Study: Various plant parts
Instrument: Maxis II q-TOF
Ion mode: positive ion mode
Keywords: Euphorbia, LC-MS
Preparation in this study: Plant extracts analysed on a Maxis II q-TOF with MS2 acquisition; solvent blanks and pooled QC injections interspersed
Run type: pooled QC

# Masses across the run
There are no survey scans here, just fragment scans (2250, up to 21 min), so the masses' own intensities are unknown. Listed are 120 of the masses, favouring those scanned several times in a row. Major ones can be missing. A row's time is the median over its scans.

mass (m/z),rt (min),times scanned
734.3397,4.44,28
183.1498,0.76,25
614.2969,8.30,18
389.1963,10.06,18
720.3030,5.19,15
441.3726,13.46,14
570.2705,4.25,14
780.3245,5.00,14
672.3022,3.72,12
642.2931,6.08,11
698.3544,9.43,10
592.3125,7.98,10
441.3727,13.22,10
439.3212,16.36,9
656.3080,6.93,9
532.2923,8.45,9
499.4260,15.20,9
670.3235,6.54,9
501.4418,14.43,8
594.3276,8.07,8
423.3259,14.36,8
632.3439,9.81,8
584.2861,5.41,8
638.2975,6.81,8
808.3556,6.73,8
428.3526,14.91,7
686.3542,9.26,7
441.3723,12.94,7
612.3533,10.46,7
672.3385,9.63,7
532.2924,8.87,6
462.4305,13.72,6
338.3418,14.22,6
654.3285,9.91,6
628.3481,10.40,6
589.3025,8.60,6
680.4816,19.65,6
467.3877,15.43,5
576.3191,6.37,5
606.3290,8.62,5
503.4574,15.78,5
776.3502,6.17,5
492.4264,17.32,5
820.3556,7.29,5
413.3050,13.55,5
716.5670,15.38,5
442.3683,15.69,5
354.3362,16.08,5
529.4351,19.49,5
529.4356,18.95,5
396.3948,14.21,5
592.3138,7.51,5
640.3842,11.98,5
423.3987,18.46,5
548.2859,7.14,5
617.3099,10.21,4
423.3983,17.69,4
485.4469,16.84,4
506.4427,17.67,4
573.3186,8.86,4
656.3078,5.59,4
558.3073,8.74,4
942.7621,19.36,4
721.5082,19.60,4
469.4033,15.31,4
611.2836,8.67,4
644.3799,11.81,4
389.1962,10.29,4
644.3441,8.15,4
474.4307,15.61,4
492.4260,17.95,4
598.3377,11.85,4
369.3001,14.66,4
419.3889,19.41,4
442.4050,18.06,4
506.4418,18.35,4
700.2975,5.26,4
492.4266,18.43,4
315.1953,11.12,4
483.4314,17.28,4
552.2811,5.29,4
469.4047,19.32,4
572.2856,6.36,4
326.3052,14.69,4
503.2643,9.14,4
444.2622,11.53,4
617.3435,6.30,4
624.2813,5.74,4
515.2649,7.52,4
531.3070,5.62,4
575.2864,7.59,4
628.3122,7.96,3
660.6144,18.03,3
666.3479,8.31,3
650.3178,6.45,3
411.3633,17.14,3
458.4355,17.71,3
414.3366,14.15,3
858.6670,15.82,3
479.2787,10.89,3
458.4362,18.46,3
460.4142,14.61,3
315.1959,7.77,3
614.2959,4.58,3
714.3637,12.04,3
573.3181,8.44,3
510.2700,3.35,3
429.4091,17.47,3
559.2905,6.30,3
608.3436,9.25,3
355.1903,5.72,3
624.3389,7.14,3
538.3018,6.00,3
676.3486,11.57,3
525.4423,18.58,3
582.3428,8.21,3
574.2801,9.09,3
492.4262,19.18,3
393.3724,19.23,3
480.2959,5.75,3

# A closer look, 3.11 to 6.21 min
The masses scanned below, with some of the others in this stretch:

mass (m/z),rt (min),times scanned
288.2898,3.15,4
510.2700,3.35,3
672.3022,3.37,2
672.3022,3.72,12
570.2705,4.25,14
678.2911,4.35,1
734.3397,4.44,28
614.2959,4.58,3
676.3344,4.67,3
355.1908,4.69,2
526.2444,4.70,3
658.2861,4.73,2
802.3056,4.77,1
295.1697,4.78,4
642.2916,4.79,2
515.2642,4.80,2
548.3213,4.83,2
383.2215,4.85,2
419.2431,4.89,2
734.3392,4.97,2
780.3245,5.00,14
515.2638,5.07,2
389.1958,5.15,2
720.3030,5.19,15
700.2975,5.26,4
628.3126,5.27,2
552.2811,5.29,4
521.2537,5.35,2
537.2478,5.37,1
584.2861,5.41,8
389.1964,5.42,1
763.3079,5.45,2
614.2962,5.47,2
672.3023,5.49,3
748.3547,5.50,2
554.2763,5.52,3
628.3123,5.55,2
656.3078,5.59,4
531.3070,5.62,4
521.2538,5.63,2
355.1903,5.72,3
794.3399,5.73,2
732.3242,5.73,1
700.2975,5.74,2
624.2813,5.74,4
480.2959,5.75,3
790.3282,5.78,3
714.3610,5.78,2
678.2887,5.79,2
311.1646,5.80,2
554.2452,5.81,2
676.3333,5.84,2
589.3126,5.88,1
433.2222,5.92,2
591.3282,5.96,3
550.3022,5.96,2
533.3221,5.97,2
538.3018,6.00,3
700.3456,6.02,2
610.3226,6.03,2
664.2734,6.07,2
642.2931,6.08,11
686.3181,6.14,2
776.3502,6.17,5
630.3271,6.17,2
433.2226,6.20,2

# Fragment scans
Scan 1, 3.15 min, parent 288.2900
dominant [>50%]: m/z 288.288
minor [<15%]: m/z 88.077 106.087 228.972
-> Ion formula C17H38NO2+; adduct and structure open. Confidence 1.00.
Ranked candidates for C17H34O2 [M+NH4]+:
  FA 17:0, CCCCCCCCCCCCCCCCC(=O)O 26%
  Methyl hexadecanoate, CCCCCCCCCCCCCCCC(=O)OC 20%
  none of these 54%
Assigned peaks:
  288.288 precursor
  106.087 C4H12NO2+
  88.077 C4H10NO+

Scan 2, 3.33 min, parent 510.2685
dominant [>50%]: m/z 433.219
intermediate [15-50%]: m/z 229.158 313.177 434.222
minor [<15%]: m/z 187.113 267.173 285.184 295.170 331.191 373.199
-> Likely formula C26H36O9 ([M+NH4]+, ion C26H40NO9+). Confidence 0.97.
Assigned peaks:
  433.219 C24H33O7+ (C2H7NO2 lost)
  373.199 C22H29O5+
  331.191 C20H27O4+
  313.177 C20H25O3+
  285.184 C19H25O2+
  267.173 C19H23O+
  229.158 C16H21O+
  187.113 C13H15O+

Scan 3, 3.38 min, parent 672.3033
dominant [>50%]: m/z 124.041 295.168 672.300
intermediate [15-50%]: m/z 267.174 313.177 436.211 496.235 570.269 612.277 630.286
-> Ion formula probably C35H46NO12+. Confidence 0.75.
Assigned peaks:
  672.300 precursor
  630.286 C33H44NO11+ (C2H2O lost)
  612.277 C33H42NO10+ (C2H4O2 lost)
  570.269 C31H40NO9+
  436.211 C26H30NO5+
  313.177 C20H25O3+
  295.168 C20H23O2+
  267.174 C19H23O+

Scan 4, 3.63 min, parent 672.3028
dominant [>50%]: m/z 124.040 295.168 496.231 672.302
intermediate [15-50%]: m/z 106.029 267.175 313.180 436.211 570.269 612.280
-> Ion formula probably C35H46NO12+. Confidence 0.75.
Assigned peaks:
  672.302 precursor
  612.280 C33H42NO10+ (C2H4O2 lost)
  570.269 C31H40NO9+
  496.231 C28H34NO7+
  436.211 C26H30NO5+
  313.180 C20H25O3+
  295.168 C20H23O2+
  267.175 C19H23O+
  124.040 C6H6NO2+
  106.029 C6H4NO+

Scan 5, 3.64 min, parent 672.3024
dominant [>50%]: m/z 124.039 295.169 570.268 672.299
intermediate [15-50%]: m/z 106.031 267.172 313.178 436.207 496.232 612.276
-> Ion formula probably C35H46NO12+. Confidence 0.75.
Assigned peaks:
  672.299 precursor
  612.276 C33H42NO10+ (C2H4O2 lost)
  570.268 C31H40NO9+
  313.178 C20H25O3+
  295.169 C20H23O2+
  267.172 C19H23O+
  124.039 C6H6NO2+

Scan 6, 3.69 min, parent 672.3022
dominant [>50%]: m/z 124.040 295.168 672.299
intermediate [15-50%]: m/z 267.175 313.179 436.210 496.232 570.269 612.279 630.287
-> Ion formula probably C35H46NO12+. Confidence 0.75.
Assigned peaks:
  672.299 precursor
  630.287 C33H44NO11+ (C2H2O lost)
  612.279 C33H42NO10+ (C2H4O2 lost)
  570.269 C31H40NO9+
  436.210 C26H30NO5+
  313.179 C20H25O3+
  295.168 C20H23O2+
  267.175 C19H23O+
  124.040 C6H6NO2+

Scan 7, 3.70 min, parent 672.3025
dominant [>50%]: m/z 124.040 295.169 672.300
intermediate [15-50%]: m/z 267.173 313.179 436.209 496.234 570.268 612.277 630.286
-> Ion formula probably C35H46NO12+. Confidence 0.75.
Assigned peaks:
  672.300 precursor
  630.286 C33H44NO11+ (C2H2O lost)
  612.277 C33H42NO10+ (C2H4O2 lost)
  570.268 C31H40NO9+
  436.209 C26H30NO5+
  313.179 C20H25O3+
  295.169 C20H23O2+
  267.173 C19H23O+
  124.040 C6H6NO2+

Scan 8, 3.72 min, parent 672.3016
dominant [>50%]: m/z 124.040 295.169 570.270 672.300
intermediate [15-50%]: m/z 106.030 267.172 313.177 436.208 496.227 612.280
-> Ion formula probably C35H46NO12+. Confidence 0.75.
Assigned peaks:
  672.300 precursor
  612.280 C33H42NO10+ (C2H4O2 lost)
  570.270 C31H40NO9+
  496.227 C28H34NO7+
  313.177 C20H25O3+
  295.169 C20H23O2+
  267.172 C19H23O+
  124.040 C6H6NO2+
  106.030 C6H4NO+

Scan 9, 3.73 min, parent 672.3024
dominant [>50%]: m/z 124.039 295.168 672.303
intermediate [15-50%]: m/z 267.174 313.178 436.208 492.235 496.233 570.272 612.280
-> Ion formula probably C35H46NO12+. Confidence 0.75.
Assigned peaks:
  672.303 precursor
  612.280 C33H42NO10+ (C2H4O2 lost)
  570.272 C31H40NO9+
  492.235 C29H34NO6+
  313.178 C20H25O3+
  295.168 C20H23O2+
  267.174 C19H23O+
  124.039 C6H6NO2+

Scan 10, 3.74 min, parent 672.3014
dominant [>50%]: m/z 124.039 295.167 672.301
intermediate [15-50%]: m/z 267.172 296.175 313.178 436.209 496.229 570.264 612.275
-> Ion formula probably C35H46NO12+. Confidence 0.75.
Assigned peaks:
  672.301 precursor
  612.275 C33H42NO10+ (C2H4O2 lost)
  570.264 C31H40NO9+
  496.229 C28H34NO7+
  436.209 C26H30NO5+
  313.178 C20H25O3+
  295.167 C20H23O2+
  267.172 C19H23O+
  124.039 C6H6NO2+

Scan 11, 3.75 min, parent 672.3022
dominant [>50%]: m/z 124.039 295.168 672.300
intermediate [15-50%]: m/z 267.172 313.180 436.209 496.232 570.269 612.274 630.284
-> Ion formula probably C35H46NO12+. Confidence 0.75.
Assigned peaks:
  672.300 precursor
  630.284 C33H44NO11+ (C2H2O lost)
  612.274 C33H42NO10+ (C2H4O2 lost)
  570.269 C31H40NO9+
  496.232 C28H34NO7+
  436.209 C26H30NO5+
  313.180 C20H25O3+
  295.168 C20H23O2+
  267.172 C19H23O+
  124.039 C6H6NO2+

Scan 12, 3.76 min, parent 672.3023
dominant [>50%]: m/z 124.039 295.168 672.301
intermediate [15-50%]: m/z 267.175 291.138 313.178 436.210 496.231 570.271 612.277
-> Ion formula probably C35H46NO12+. Confidence 0.75.
Assigned peaks:
  672.301 precursor
  612.277 C33H42NO10+ (C2H4O2 lost)
  570.271 C31H40NO9+
  496.231 C28H34NO7+
  436.210 C26H30NO5+
  313.178 C20H25O3+
  295.168 C20H23O2+
  291.138 C20H19O2+
  267.175 C19H23O+
  124.039 C6H6NO2+

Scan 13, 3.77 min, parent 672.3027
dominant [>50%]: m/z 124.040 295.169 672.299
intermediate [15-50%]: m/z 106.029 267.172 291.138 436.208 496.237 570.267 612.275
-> Ion formula probably C35H46NO12+. Confidence 0.75.
Assigned peaks:
  672.299 precursor
  612.275 C33H42NO10+ (C2H4O2 lost)
  570.267 C31H40NO9+
  295.169 C20H23O2+
  291.138 C20H19O2+
  267.172 C19H23O+
  124.040 C6H6NO2+
  106.029 C6H4NO+

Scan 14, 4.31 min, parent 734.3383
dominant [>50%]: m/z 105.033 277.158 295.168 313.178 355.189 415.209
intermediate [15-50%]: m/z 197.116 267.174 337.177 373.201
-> Ion formula C37H52NO14+; adduct and structure open. Confidence 0.97.
Assigned peaks:
  415.209 C24H31O6+
  373.201 C22H29O5+
  355.189 C22H27O4+
  337.177 C22H25O3+
  313.178 C20H25O3+
  295.168 C20H23O2+
  277.158 C20H21O+
  267.174 C19H23O+
  197.116 C11H17O3+
  105.033 C7H5O+

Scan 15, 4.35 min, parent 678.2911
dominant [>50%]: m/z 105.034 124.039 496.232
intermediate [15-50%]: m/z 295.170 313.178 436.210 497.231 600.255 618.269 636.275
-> Likely formula C37H43NO11 ([M+H]+, ion C37H44NO11+). Confidence 0.92.
Assigned peaks:
  636.275 C35H42NO10+ (C2H2O lost)
  618.269 C35H40NO9+ (C2H4O2 lost)
  600.255 C35H38NO8+ (C2H6O3 lost)
  497.231 C32H33O5+
  496.232 C28H34NO7+
  436.210 C26H30NO5+
  313.178 C20H25O3+
  295.170 C20H23O2+
  124.039 C6H6NO2+
  105.034 C7H5O+

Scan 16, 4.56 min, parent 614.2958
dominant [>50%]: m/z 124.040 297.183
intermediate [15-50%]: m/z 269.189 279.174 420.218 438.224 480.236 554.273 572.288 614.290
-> Ion formula C33H44NO10+; adduct and structure open. Confidence 0.99.
Assigned peaks:
  614.290 precursor
  572.288 C31H42NO9+ (C2H2O lost)
  554.273 C31H40NO8+ (C2H4O2 lost)
  480.236 C28H34NO6+
  297.183 C20H25O2+
  279.174 C20H23O+
  269.189 C19H25O+
  124.040 C6H6NO2+

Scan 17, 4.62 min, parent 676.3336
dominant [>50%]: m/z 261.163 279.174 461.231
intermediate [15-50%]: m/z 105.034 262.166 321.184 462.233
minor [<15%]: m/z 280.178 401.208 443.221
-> Likely formula C35H46O12 ([M+NH4]+, ion C35H50NO12+). Confidence 0.93.
Assigned peaks:
  321.184 C22H25O2+
  279.174 C20H23O+
  261.163 C20H21+
  105.034 C7H5O+

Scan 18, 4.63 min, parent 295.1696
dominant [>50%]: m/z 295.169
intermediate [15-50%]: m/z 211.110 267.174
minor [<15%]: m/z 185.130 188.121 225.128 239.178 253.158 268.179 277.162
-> Ion formula C20H23O2+; adduct and structure open. Confidence 0.93.
Assigned peaks:
  295.169 precursor
  267.174 C19H23O+ (CO lost)
  253.158 C18H21O+ (C2H2O lost)
  239.178 C18H23+ (C2O2 lost)
  225.128 C16H17O+ (C4H6O lost)
  211.110 C15H15O+ (C5H8O lost)
  185.130 C14H17+

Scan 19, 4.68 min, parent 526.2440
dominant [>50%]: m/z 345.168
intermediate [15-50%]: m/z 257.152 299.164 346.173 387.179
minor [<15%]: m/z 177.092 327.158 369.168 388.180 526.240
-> Likely formula C29H32O8 ([M+NH4]+, ion C29H36NO8+). Confidence 0.95.
Assigned peaks:
  526.240 precursor
  387.179 C22H27O6+
  369.168 C22H25O5+
  345.168 C20H25O5+
  327.158 C20H23O4+
  299.164 C19H23O3+
  257.152 C17H21O2+
  177.092 C11H13O2+

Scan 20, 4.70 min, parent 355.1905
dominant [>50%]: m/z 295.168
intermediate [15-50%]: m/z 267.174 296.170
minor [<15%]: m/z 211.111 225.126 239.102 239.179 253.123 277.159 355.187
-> Ion formula C22H27O4+; adduct and structure open. Confidence 1.00.
Assigned peaks:
  355.187 precursor
  295.168 C20H23O2+ (C2H4O2 lost)
  277.159 C20H21O+ (C2H6O3 lost)
  267.174 C19H23O+ (C3H4O3 lost)
  253.123 C17H17O2+
  239.179 C18H23+
  225.126 C16H17O+
  211.111 C15H15O+

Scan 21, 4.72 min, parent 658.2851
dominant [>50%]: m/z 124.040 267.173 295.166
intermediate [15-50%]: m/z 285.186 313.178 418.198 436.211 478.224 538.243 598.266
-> Likely formula C34H43NO12 ([M+H]+, ion C34H44NO12+). Confidence 0.95.
Assigned peaks:
  598.266 C32H40NO10+ (C2H4O2 lost)
  538.243 C30H36NO8+
  478.224 C28H32NO6+
  436.211 C26H30NO5+
  418.198 C26H28NO4+
  313.178 C20H25O3+
  295.166 C20H23O2+
  285.186 C19H25O2+
  267.173 C19H23O+
  124.040 C6H6NO2+

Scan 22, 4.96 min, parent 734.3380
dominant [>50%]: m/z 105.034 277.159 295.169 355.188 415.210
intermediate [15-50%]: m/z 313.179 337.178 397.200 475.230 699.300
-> Likely formula C37H48O14 ([M+NH4]+, ion C37H52NO14+). Confidence 0.94.
Assigned peaks:
  699.300 C37H47O13+ (H2O + NH3 lost)
  475.230 C26H35O8+
  415.210 C24H31O6+
  397.200 C24H29O5+
  355.188 C22H27O4+
  337.178 C22H25O3+
  313.179 C20H25O3+
  295.169 C20H23O2+
  277.159 C20H21O+
  105.034 C7H5O+

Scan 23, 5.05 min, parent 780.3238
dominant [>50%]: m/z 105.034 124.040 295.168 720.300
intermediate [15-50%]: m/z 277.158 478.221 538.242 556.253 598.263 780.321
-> Likely formula C41H49NO14 ([M+H]+, ion C41H50NO14+). Confidence 0.98.
Assigned peaks:
  780.321 precursor
  720.300 C39H46NO12+ (C2H4O2 lost)
  538.242 C30H36NO8+
  478.221 C28H32NO6+
  295.168 C20H23O2+
  277.158 C20H21O+
  124.040 C6H6NO2+
  105.034 C7H5O+

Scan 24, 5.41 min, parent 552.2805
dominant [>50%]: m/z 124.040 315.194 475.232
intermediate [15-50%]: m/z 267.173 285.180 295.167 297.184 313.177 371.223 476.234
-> Ion formula C28H42NO10+; adduct and structure open. Confidence 0.99.
Assigned peaks:
  475.232 C26H35O8+ (C2H7NO2 lost)
  315.194 C20H27O3+
  313.177 C20H25O3+
  297.184 C20H25O2+
  295.167 C20H23O2+
  267.173 C19H23O+

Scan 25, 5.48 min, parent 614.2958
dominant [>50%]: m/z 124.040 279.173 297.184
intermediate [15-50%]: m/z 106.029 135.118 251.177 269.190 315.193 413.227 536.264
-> Likely formula C33H43NO10 ([M+H]+, ion C33H44NO10+). Confidence 0.96.
Assigned peaks:
  536.264 C31H38NO7+ (C2H6O3 lost)
  413.227 C25H33O5+
  315.193 C20H27O3+
  297.184 C20H25O2+
  279.173 C20H23O+
  269.190 C19H25O+
  251.177 C19H23+
  135.118 C10H15+
  124.040 C6H6NO2+
  106.029 C6H4NO+

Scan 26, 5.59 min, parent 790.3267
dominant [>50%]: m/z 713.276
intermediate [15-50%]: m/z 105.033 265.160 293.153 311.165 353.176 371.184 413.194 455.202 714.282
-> Ion formula C39H52NO16+; adduct and structure open. Confidence 1.00.
Assigned peaks:
  713.276 C37H45O14+ (C2H7NO2 lost)
  455.202 C26H31O7+
  371.184 C22H27O5+
  311.165 C20H23O3+
  293.153 C20H21O2+
  265.160 C19H21O+
  105.033 C7H5O+

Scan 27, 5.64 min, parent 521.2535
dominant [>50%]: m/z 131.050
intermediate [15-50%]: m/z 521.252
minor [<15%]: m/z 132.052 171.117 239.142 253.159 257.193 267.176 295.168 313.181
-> Ion formula C31H37O7+; adduct and structure open. Confidence 0.98. Likely class: Prenol lipids.
Assigned peaks:
  521.252 precursor
  313.181 C20H25O3+
  295.168 C20H23O2+
  267.176 C19H23O+
  253.159 C18H21O+
  239.142 C17H19O+
  171.117 C13H15+
  131.050 C9H7O+

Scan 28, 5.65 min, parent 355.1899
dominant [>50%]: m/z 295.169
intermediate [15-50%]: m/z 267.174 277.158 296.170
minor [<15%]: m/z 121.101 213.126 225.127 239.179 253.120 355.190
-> Ion formula C22H27O4+; adduct and structure open. Confidence 1.00.
Assigned peaks:
  355.190 precursor
  295.169 C20H23O2+ (C2H4O2 lost)
  277.158 C20H21O+ (C2H6O3 lost)
  267.174 C19H23O+ (C3H4O3 lost)
  253.120 C17H17O2+
  239.179 C18H23+
  225.127 C16H17O+
  213.126 C15H17O+
  121.101 C9H13+

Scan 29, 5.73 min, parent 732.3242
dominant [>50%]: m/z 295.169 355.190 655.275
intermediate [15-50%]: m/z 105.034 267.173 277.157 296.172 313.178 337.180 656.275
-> Ion formula C37H50NO14+; adduct and structure open. Confidence 0.92.
Assigned peaks:
  656.275 C34H42NO12+ (C3H8O2 lost)
  655.275 C35H43O12+ (C2H7NO2 lost)
  355.190 C22H27O4+
  337.180 C22H25O3+
  313.178 C20H25O3+
  295.169 C20H23O2+
  277.157 C20H21O+
  267.173 C19H23O+
  105.034 C7H5O+

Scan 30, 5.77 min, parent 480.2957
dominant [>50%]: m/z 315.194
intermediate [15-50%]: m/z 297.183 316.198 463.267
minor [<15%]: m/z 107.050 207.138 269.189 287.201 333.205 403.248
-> Likely formula C26H38O7 ([M+NH4]+, ion C26H42NO7+). Confidence 0.97.
Assigned peaks:
  463.267 C26H39O7+ (NH3 lost)
  403.248 C24H35O5+ (C2H7NO2 lost)
  333.205 C20H29O4+
  315.194 C20H27O3+
  287.201 C19H27O2+
  269.189 C19H25O+
  207.138 C13H19O2+
  107.050 C7H7O+

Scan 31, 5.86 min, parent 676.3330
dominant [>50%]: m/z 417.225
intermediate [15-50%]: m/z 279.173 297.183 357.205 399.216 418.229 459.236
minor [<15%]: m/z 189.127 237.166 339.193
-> Likely formula C35H46O12 ([M+NH4]+, ion C35H50NO12+). Confidence 0.99.
Assigned peaks:
  459.236 C26H35O7+
  417.225 C24H33O6+
  399.216 C24H31O5+
  357.205 C22H29O4+
  339.193 C22H27O3+
  297.183 C20H25O2+
  279.173 C20H23O+
  237.166 C11H25O5+
  189.127 C13H17O+

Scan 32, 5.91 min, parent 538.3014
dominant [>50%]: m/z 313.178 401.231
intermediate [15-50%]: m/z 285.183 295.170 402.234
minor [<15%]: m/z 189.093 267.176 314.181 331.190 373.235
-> Likely formula C28H40O9 ([M+NH4]+, ion C28H44NO9+). Confidence 0.98.
Assigned peaks:
  401.231 C24H33O5+
  373.235 C23H33O4+
  331.190 C20H27O4+
  313.178 C20H25O3+
  295.170 C20H23O2+
  285.183 C19H25O2+
  267.176 C19H23O+
  189.093 C12H13O2+

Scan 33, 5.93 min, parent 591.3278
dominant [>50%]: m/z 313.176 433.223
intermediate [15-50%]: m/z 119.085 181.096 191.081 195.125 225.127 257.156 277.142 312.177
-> Ion formula C31H47N2O9+; adduct and structure open. Another ion of the same compound would help confirm this. Confidence 0.97.
Assigned peaks:
  433.223 C24H33O7+
  225.127 C16H17O+
  191.081 C10H11N2O2+
  181.096 C9H13N2O2+
  119.085 C9H11+

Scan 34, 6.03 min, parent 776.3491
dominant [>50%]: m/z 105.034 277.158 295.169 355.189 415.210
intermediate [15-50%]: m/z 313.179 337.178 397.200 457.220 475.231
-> Likely formula C39H50O15 ([M+NH4]+, ion C39H54NO15+). Confidence 0.99.
Assigned peaks:
  475.231 C26H35O8+
  457.220 C26H33O7+
  415.210 C24H31O6+
  397.200 C24H29O5+
  355.189 C22H27O4+
  337.178 C22H25O3+
  313.179 C20H25O3+
  295.169 C20H23O2+
  277.158 C20H21O+
  105.034 C7H5O+

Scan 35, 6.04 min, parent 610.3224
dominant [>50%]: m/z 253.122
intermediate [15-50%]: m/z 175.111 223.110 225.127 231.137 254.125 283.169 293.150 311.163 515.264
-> Likely formula C31H44O11 ([M+NH4]+, ion C31H48NO11+). Confidence 0.94.
Assigned peaks:
  515.264 C29H39O8+
  311.163 C20H23O3+
  293.150 C20H21O2+
  283.169 C19H23O2+
  253.122 C17H17O2+
  231.137 C15H19O2+
  225.127 C16H17O+
  223.110 C16H15O+
  175.111 C12H15O+

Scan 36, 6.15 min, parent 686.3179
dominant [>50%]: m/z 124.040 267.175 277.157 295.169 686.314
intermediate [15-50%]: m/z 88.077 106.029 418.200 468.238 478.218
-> Likely formula C36H47NO12 ([M+H]+, ion C36H48NO12+). Confidence 0.98.
Assigned peaks:
  686.314 precursor
  478.218 C28H32NO6+
  418.200 C26H28NO4+
  295.169 C20H23O2+
  277.157 C20H21O+
  267.175 C19H23O+
  124.040 C6H6NO2+
  106.029 C6H4NO+
  88.077 C4H10NO+

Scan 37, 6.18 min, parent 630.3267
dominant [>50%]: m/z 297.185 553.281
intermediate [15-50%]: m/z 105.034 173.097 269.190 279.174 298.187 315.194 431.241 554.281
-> Likely formula C34H44O10 ([M+NH4]+, ion C34H48NO10+). Confidence 0.98. Likely class: Carboxylic acids and derivatives.
Assigned peaks:
  553.281 C32H41O8+ (C2H7NO2 lost)
  431.241 C25H35O6+
  315.194 C20H27O3+
  297.185 C20H25O2+
  279.174 C20H23O+
  269.190 C19H25O+
  173.097 C12H13O+
  105.034 C7H5O+

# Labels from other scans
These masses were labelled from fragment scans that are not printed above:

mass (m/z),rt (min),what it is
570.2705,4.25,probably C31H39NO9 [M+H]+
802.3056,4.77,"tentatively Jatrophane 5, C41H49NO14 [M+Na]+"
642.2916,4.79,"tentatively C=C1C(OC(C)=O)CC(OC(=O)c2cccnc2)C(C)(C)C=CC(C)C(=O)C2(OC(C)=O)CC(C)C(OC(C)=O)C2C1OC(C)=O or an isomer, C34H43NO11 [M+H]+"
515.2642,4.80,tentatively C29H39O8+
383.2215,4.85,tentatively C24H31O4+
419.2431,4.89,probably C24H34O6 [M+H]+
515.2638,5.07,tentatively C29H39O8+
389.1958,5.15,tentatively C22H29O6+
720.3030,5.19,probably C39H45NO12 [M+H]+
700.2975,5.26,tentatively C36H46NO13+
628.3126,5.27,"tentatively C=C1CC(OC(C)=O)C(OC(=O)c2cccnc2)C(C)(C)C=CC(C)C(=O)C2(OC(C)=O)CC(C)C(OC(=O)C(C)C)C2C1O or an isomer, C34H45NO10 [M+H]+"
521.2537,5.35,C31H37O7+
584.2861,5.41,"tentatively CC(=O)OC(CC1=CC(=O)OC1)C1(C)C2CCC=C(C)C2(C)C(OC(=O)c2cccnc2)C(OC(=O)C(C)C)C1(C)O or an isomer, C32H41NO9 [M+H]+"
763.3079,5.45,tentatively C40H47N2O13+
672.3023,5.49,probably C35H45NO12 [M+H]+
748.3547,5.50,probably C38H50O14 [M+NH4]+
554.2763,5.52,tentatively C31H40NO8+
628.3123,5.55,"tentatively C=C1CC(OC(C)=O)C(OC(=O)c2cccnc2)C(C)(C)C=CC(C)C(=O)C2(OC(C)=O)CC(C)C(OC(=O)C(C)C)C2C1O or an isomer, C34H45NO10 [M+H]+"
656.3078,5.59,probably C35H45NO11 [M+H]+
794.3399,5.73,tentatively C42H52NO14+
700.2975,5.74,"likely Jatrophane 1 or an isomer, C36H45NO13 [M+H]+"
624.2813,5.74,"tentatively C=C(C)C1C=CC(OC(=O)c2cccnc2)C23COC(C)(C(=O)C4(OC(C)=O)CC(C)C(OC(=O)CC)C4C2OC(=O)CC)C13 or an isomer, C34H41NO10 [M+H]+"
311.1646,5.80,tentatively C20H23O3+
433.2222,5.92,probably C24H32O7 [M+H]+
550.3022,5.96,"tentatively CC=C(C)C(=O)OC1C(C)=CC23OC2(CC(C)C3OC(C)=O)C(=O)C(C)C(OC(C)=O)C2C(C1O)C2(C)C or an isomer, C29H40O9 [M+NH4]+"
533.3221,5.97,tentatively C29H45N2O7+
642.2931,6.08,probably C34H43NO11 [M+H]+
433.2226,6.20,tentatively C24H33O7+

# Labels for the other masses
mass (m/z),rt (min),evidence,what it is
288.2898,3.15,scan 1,C17H38NO2+
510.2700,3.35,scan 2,probably C26H36O9 [M+NH4]+
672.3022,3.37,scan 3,tentatively C35H46NO12+
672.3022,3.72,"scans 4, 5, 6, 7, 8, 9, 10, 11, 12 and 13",tentatively C35H46NO12+
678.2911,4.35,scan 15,probably C37H43NO11 [M+H]+
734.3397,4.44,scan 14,C37H52NO14+
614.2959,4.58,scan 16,C33H44NO10+
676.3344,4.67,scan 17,probably C35H46O12 [M+NH4]+
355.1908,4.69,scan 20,C22H27O4+
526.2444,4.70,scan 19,probably C29H32O8 [M+NH4]+
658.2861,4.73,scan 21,probably C34H43NO12 [M+H]+
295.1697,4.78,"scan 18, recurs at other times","C20H23O2+ (perhaps background, or a peak's tail)"
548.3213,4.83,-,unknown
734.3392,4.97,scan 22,probably C37H48O14 [M+NH4]+
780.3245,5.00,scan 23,probably C41H49NO14 [M+H]+
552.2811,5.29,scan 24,C28H42NO10+
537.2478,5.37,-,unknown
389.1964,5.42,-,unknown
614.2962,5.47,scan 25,probably C33H43NO10 [M+H]+
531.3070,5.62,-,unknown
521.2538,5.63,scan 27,C31H37O7+
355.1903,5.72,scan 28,C22H27O4+
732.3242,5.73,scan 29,C37H50NO14+
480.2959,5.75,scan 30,probably C26H38O7 [M+NH4]+
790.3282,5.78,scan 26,C39H52NO16+
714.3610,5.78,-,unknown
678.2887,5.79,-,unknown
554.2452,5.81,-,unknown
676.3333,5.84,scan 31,probably C35H46O12 [M+NH4]+
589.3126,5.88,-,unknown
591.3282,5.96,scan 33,probably C31H47N2O9+
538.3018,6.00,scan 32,probably C28H40O9 [M+NH4]+
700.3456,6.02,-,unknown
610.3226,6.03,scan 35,probably C31H44O11 [M+NH4]+
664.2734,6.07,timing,probably [M+Na]+ of the molecule that gives 642.2931 (C34H43NO11)
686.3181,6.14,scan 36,probably C36H47NO12 [M+H]+
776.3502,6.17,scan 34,probably C39H50O15 [M+NH4]+
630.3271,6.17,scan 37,probably C34H44O10 [M+NH4]+

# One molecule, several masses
- At 6.08 min, 2 masses probably come from one molecule, C34H43NO11: 642.2931 [M+H]+ and 664.2734 [M+Na]+.